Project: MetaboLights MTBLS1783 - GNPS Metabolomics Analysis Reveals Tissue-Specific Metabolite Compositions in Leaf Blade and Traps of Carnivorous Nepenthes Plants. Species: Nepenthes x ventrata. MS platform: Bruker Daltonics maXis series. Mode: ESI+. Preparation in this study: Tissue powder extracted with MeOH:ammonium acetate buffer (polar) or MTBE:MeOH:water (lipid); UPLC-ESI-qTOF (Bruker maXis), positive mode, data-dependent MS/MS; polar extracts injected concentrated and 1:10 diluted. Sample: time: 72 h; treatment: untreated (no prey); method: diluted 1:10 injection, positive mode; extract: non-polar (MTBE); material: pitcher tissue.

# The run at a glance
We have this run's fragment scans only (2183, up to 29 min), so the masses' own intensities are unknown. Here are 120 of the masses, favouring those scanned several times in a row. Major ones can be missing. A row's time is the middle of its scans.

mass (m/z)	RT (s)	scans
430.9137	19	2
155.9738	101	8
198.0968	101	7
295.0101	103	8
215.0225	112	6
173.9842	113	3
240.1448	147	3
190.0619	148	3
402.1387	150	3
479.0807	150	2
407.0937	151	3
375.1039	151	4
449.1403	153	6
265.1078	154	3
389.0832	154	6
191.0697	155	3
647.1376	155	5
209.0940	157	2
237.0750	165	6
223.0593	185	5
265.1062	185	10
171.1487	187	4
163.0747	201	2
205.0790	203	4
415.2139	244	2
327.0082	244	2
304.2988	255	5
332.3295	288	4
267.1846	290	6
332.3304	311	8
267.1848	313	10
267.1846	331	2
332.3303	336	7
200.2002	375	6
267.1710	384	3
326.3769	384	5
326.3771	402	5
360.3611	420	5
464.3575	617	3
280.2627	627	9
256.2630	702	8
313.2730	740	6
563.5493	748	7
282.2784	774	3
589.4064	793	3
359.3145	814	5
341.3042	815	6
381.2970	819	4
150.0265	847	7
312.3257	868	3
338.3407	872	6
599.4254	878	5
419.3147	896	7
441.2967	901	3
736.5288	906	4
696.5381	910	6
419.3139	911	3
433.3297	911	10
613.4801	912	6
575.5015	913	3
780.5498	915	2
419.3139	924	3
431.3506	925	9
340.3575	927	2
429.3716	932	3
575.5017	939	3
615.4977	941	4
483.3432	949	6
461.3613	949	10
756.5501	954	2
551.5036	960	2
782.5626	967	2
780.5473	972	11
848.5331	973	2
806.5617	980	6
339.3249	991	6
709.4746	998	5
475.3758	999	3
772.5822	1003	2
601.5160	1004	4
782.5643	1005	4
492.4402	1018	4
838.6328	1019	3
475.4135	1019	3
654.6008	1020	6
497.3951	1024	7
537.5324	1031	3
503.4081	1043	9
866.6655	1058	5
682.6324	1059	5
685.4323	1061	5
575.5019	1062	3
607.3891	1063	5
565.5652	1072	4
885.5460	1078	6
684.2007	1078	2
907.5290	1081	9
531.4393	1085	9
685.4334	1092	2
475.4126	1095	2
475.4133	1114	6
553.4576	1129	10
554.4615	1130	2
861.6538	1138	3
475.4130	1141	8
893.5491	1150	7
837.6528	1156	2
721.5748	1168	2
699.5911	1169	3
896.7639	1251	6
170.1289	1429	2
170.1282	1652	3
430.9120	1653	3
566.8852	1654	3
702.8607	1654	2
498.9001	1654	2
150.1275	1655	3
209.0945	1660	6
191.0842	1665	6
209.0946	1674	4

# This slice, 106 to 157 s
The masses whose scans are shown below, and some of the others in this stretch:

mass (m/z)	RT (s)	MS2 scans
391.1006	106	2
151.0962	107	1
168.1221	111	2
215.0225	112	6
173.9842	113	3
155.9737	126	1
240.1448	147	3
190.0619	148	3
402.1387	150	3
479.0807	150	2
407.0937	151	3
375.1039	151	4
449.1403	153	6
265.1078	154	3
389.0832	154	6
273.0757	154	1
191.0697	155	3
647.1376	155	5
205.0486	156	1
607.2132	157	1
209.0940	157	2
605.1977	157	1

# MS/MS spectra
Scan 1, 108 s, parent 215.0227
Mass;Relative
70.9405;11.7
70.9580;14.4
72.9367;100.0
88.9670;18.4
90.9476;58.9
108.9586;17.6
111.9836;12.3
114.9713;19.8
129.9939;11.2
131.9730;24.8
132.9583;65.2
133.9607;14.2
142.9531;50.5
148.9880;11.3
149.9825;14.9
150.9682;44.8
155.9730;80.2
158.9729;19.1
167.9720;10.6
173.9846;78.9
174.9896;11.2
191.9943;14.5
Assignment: Likely inorganic or metal-containing ion.

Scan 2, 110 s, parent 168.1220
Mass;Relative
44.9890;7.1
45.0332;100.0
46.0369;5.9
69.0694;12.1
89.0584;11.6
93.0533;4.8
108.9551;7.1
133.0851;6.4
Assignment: Ion formula probably C6H18NO4+.
Chance of each structure for C6H14O4 [M+NH4]+: Triethylene glycol, OCCOCCOCCO: 0.16 | something else: 0.84
Fragment ions: 133.0851 = C6H13O3+ | 93.0533 = C3H9O3+ | 89.0584 = C4H9O2+ | 69.0694 = C5H9+ | 45.0332 = C2H5O+

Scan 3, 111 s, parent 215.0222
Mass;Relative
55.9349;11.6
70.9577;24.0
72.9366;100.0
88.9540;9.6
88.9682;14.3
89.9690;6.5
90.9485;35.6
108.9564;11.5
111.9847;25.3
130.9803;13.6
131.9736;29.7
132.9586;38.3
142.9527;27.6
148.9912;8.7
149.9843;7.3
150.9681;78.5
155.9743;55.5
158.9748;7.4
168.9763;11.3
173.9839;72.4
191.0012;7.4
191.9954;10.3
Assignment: Likely inorganic or metal-containing ion.

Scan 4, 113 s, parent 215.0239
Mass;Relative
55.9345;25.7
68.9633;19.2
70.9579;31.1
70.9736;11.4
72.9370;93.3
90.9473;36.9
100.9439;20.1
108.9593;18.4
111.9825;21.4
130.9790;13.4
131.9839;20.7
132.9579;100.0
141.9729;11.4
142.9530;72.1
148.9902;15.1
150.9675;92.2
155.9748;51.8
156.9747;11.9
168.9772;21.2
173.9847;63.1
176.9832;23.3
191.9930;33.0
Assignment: Likely inorganic or metal-containing ion.

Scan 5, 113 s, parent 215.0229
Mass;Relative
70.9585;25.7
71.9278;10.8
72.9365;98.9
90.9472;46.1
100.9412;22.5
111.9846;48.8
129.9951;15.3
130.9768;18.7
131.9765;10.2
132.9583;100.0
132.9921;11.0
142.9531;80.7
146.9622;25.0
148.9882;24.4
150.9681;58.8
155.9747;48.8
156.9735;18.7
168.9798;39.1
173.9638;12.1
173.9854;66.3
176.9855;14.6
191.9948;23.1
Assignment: Likely inorganic or metal-containing ion.

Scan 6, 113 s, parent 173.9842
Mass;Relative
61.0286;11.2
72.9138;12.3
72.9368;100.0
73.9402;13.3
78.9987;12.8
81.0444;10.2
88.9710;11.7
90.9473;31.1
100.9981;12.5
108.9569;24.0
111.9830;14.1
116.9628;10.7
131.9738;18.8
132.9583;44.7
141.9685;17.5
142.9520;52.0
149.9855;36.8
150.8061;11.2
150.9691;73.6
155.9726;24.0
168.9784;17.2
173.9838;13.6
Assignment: Likely inorganic or metal-containing ion.

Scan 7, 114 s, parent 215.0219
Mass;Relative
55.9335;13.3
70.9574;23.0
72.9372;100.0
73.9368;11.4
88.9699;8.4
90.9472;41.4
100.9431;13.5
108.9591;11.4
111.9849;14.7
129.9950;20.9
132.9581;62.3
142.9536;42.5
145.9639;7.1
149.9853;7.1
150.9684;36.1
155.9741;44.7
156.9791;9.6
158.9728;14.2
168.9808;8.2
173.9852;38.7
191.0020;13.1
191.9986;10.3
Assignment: Likely inorganic or metal-containing ion.

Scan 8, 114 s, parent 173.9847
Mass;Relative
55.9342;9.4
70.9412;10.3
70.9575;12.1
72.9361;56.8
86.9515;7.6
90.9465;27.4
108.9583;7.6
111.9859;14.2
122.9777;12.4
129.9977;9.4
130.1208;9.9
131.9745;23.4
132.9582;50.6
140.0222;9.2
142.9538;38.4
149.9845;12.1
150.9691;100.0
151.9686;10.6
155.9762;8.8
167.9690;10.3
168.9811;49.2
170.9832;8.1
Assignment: Likely inorganic or metal-containing ion.

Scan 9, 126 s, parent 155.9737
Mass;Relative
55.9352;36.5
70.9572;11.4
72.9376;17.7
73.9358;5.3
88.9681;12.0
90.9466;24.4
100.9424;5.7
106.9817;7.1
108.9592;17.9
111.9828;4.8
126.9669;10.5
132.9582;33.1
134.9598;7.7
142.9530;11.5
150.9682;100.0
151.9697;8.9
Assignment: Likely inorganic or metal-containing ion. This scan alone may not settle the call.

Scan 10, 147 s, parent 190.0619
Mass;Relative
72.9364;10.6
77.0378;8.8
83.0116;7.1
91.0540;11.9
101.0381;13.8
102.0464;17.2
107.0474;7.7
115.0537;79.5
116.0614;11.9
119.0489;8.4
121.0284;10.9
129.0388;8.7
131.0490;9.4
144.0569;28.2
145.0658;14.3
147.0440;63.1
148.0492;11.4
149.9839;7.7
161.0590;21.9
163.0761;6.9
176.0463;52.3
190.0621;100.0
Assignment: Losses from the precursor: CH2O2 to 144.0569, C2H2O3 to 116.0614. By mass alone: 115.0537 C9H7+, 101.0381 C8H5+, 91.0540 C7H7+. Ranked ion formulas (unconfirmed): C7H13NO3P+, score 0.41.

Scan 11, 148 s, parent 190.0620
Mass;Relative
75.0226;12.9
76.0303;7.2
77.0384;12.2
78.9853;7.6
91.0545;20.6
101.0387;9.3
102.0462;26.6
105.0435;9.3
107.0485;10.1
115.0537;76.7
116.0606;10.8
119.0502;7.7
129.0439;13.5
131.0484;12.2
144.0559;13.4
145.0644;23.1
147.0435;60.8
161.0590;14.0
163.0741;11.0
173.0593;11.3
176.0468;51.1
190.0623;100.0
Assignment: Losses from the precursor: CH2O2 to 144.0559. Ranked ion formulas (unconfirmed): C7H13NO3P+, score 0.62. The first would be C7H12NO3P as [M+H]+. Assuming C7H13NO3P+: assigned product ions: 176.0468 C6H11NO3P+, 91.0545 C7H7+, 77.0384 C6H5+.

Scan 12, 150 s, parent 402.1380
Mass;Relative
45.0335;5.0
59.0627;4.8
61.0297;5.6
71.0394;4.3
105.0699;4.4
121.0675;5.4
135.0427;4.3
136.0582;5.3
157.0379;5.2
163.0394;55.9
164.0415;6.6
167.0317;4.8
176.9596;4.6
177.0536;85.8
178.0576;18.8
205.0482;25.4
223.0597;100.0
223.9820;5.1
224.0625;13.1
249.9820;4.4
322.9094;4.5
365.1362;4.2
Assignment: Ion C17H24NO10+, likely [M+NH4]+ of C17H20O10; structure open.
Fragment ions: 249.9820 = C6H4NO10+ | 223.0597 = C11H11O5+ | 205.0482 = C11H9O4+ | 177.0536 = C10H9O3+ | 163.0394 = C9H7O3+ | 135.0427 = C8H7O2+ | 105.0699 = C8H9+ | 45.0335 = C2H5O+

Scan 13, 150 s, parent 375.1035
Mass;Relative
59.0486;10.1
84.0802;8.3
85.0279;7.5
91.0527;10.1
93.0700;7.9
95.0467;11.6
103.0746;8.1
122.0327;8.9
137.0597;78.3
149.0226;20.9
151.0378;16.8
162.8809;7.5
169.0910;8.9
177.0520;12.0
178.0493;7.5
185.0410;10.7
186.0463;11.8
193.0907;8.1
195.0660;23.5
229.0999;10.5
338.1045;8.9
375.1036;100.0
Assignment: By mass alone: 93.0700 C7H9+, 85.0279 C4H5O2+, 84.0802 C5H10N+, 59.0486 C3H7O+.

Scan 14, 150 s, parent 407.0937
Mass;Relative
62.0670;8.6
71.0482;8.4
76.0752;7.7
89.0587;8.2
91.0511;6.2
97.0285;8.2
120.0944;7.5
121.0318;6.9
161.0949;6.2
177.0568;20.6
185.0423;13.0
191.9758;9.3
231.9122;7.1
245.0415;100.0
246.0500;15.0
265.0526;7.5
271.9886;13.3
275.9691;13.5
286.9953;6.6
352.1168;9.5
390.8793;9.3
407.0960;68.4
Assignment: Comes out with scan 12, and the two masses fit one molecule, C17H20O10, as [M+NH4]+ there and [M+Na]+ here. That would make the ion C17H20NaO10+.
Fragment ions: 407.0960 = C17H20NaO10+ precursor | 265.0526 = C7H14NaO9+ | 245.0415 = C11H10NaO5+ | 185.0423 = C6H10NaO5+ | 161.0949 = C11H13O+ | 97.0285 = C5H5O2+ | 89.0587 = C4H9O2+ | 71.0482 = C4H7O+

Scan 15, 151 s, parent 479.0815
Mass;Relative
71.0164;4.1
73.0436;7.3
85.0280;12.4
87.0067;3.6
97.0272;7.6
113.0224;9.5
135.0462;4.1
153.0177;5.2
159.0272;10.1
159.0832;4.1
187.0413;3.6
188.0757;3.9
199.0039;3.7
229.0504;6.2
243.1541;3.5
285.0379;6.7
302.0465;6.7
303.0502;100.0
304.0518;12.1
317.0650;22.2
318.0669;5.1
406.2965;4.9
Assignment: [M+H]+ of C21H18O13; a weak lead is Quercetin-3-O-glucuronide, O=C(O)C1OC(Oc2c(-c3ccc(O)c(O)c3)oc3cc(O)cc(O)c3c2=O)C(O)C(O)C1O or something close to it. Likely class: Flavonoids.
Chance of each structure for C21H18O13 [M+H]+: Quercetin-3-O-glucuronide, O=C(O)C1OC(Oc2c(-c3ccc(O)c(O)c3)oc3cc(O)cc(O)c3c2=O)C(O)C(O)C1O: 0.25 | something else: 0.75
Fragment ions: 317.0650 = C16H13O7+ | 303.0502 = C15H11O7+ | 285.0379 = C15H9O6+ | 229.0504 = C13H9O4+ | 153.0177 = C7H5O4+ | 113.0224 = C5H5O3+ | 97.0272 = C5H5O2+ | 85.0280 = C4H5O2+

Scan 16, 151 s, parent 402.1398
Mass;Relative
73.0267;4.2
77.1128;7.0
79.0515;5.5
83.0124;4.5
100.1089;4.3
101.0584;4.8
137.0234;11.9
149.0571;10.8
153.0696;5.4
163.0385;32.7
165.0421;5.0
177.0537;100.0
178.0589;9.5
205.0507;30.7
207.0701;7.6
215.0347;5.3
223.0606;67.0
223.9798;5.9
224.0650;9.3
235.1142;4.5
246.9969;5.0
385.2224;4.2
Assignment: Ion C17H24NO10+, likely [M+NH4]+ of C17H20O10; structure open.
Fragment ions: 223.0606 = C11H11O5+ | 215.0347 = C12H7O4+ | 205.0507 = C11H9O4+ | 177.0537 = C10H9O3+ | 163.0385 = C9H7O3+ | 153.0696 = C12H9+ | 137.0234 = C7H5O3+ | 101.0584 = C5H9O2+ | 83.0124 = C4H3O2+

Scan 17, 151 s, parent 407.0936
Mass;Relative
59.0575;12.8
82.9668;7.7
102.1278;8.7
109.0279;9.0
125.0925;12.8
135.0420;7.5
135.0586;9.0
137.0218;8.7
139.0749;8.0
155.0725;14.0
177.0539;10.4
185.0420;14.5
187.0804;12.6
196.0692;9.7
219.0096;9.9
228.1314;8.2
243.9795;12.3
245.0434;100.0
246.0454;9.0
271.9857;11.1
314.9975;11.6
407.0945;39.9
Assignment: Comes out with scan 12, and together they fit one molecule, C17H20O10, as [M+NH4]+ there and [M+Na]+ here. So this ion is probably C17H20NaO10+.
Fragment ions: 407.0945 = C17H20NaO10+ precursor | 219.0096 = C5H8NaO8+ | 185.0420 = C6H10NaO5+ | 177.0539 = C10H9O3+ | 139.0749 = C8H11O2+ | 137.0218 = C5H6NaO3+ | 135.0420 = C6H8NaO2+ | 125.0925 = C6H14NaO+ | 109.0279 = C6H5O2+

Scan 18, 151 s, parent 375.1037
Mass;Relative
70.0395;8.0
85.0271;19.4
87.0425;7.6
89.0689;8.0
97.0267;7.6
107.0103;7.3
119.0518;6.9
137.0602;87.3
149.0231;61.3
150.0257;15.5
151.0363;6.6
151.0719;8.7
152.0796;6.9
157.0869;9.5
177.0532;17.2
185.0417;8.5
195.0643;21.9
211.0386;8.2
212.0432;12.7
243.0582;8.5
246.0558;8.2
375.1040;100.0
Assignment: No annotation.

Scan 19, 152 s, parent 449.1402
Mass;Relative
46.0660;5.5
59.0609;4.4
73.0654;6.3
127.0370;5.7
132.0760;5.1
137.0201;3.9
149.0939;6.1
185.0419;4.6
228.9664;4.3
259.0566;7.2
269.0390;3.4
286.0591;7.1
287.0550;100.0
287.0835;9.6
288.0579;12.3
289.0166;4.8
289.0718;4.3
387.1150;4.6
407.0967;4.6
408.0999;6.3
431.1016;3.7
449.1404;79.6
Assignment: Ion C20H26NaO10+, likely [M+Na]+ of C20H26O10; structure open.

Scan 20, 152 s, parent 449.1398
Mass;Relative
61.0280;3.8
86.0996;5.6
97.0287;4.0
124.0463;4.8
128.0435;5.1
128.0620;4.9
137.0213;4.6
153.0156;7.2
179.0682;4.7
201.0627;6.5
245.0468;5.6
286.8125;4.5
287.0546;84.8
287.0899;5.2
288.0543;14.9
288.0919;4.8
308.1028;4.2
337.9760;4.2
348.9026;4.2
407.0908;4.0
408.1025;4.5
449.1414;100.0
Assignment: Ion formula probably C20H26NaO10+. This scan alone may not settle the call.

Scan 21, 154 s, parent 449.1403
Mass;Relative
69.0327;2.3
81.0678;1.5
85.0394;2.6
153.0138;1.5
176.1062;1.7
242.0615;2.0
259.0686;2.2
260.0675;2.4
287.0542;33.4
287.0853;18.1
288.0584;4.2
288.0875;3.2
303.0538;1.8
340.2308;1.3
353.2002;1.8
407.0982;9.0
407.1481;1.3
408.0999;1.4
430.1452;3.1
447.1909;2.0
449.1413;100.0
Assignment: Ion C20H26NaO10+, likely [M+Na]+ of C20H26O10; structure open.
Fragment ions: 449.1413 = C20H26NaO10+ precursor | 287.0542 = C13H12NaO6+ | 69.0327 = C4H5O+

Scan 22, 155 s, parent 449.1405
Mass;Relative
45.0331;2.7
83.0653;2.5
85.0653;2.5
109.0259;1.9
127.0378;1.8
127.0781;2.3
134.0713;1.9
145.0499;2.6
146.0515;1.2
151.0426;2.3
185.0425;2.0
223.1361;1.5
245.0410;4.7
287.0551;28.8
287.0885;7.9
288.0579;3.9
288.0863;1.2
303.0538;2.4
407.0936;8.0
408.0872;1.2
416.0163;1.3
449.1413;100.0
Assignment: Ion C20H26NaO10+, likely [M+Na]+ of C20H26O10; structure open.

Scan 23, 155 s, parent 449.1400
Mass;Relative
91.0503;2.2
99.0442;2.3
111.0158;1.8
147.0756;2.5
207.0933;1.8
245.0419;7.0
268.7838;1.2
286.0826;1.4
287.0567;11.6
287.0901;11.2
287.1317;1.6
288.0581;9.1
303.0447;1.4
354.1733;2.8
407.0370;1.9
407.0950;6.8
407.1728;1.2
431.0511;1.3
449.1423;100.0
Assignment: Ion C20H26NaO10+, likely [M+Na]+ of C20H26O10; structure open. This scan alone may not settle the call.
Fragment ions: 449.1423 = C20H26NaO10+ precursor | 407.0950 = C17H20NaO10+ | 303.0447 = C13H12NaO7+ | 288.0581 = C13H13NaO6+• | 286.0826 = C14H15NaO5+• | 245.0419 = C11H10NaO5+ | 99.0442 = C5H7O2+

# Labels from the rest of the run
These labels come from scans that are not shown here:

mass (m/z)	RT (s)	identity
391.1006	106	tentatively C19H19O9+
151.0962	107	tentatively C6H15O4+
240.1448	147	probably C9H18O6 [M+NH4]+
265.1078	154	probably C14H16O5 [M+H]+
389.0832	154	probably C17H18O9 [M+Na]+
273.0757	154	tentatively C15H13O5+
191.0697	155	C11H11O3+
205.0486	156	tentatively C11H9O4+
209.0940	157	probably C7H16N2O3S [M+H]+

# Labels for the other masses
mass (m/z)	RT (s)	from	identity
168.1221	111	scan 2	tentatively C6H18NO4+
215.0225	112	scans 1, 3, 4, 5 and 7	probably an inorganic or metal-containing ion
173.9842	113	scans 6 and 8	probably an inorganic or metal-containing ion
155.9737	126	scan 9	probably an inorganic or metal-containing ion
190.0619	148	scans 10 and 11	no label
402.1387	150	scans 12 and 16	probably C17H20O10 [M+NH4]+
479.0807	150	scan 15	tentatively Quercetin-3-O-glucuronide or an isomer, C21H18O13 [M+H]+
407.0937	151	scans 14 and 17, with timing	probably [M+Na]+ of the molecule that gives 402.1387 (C17H20O10)
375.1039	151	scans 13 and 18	no label
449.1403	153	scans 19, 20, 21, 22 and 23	probably C20H26O10 [M+Na]+
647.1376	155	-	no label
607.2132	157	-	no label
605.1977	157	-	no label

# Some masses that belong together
- At 150 s, 2 masses probably come from one molecule, C17H20O10: 402.1387 [M+NH4]+ and 407.0937 [M+Na]+.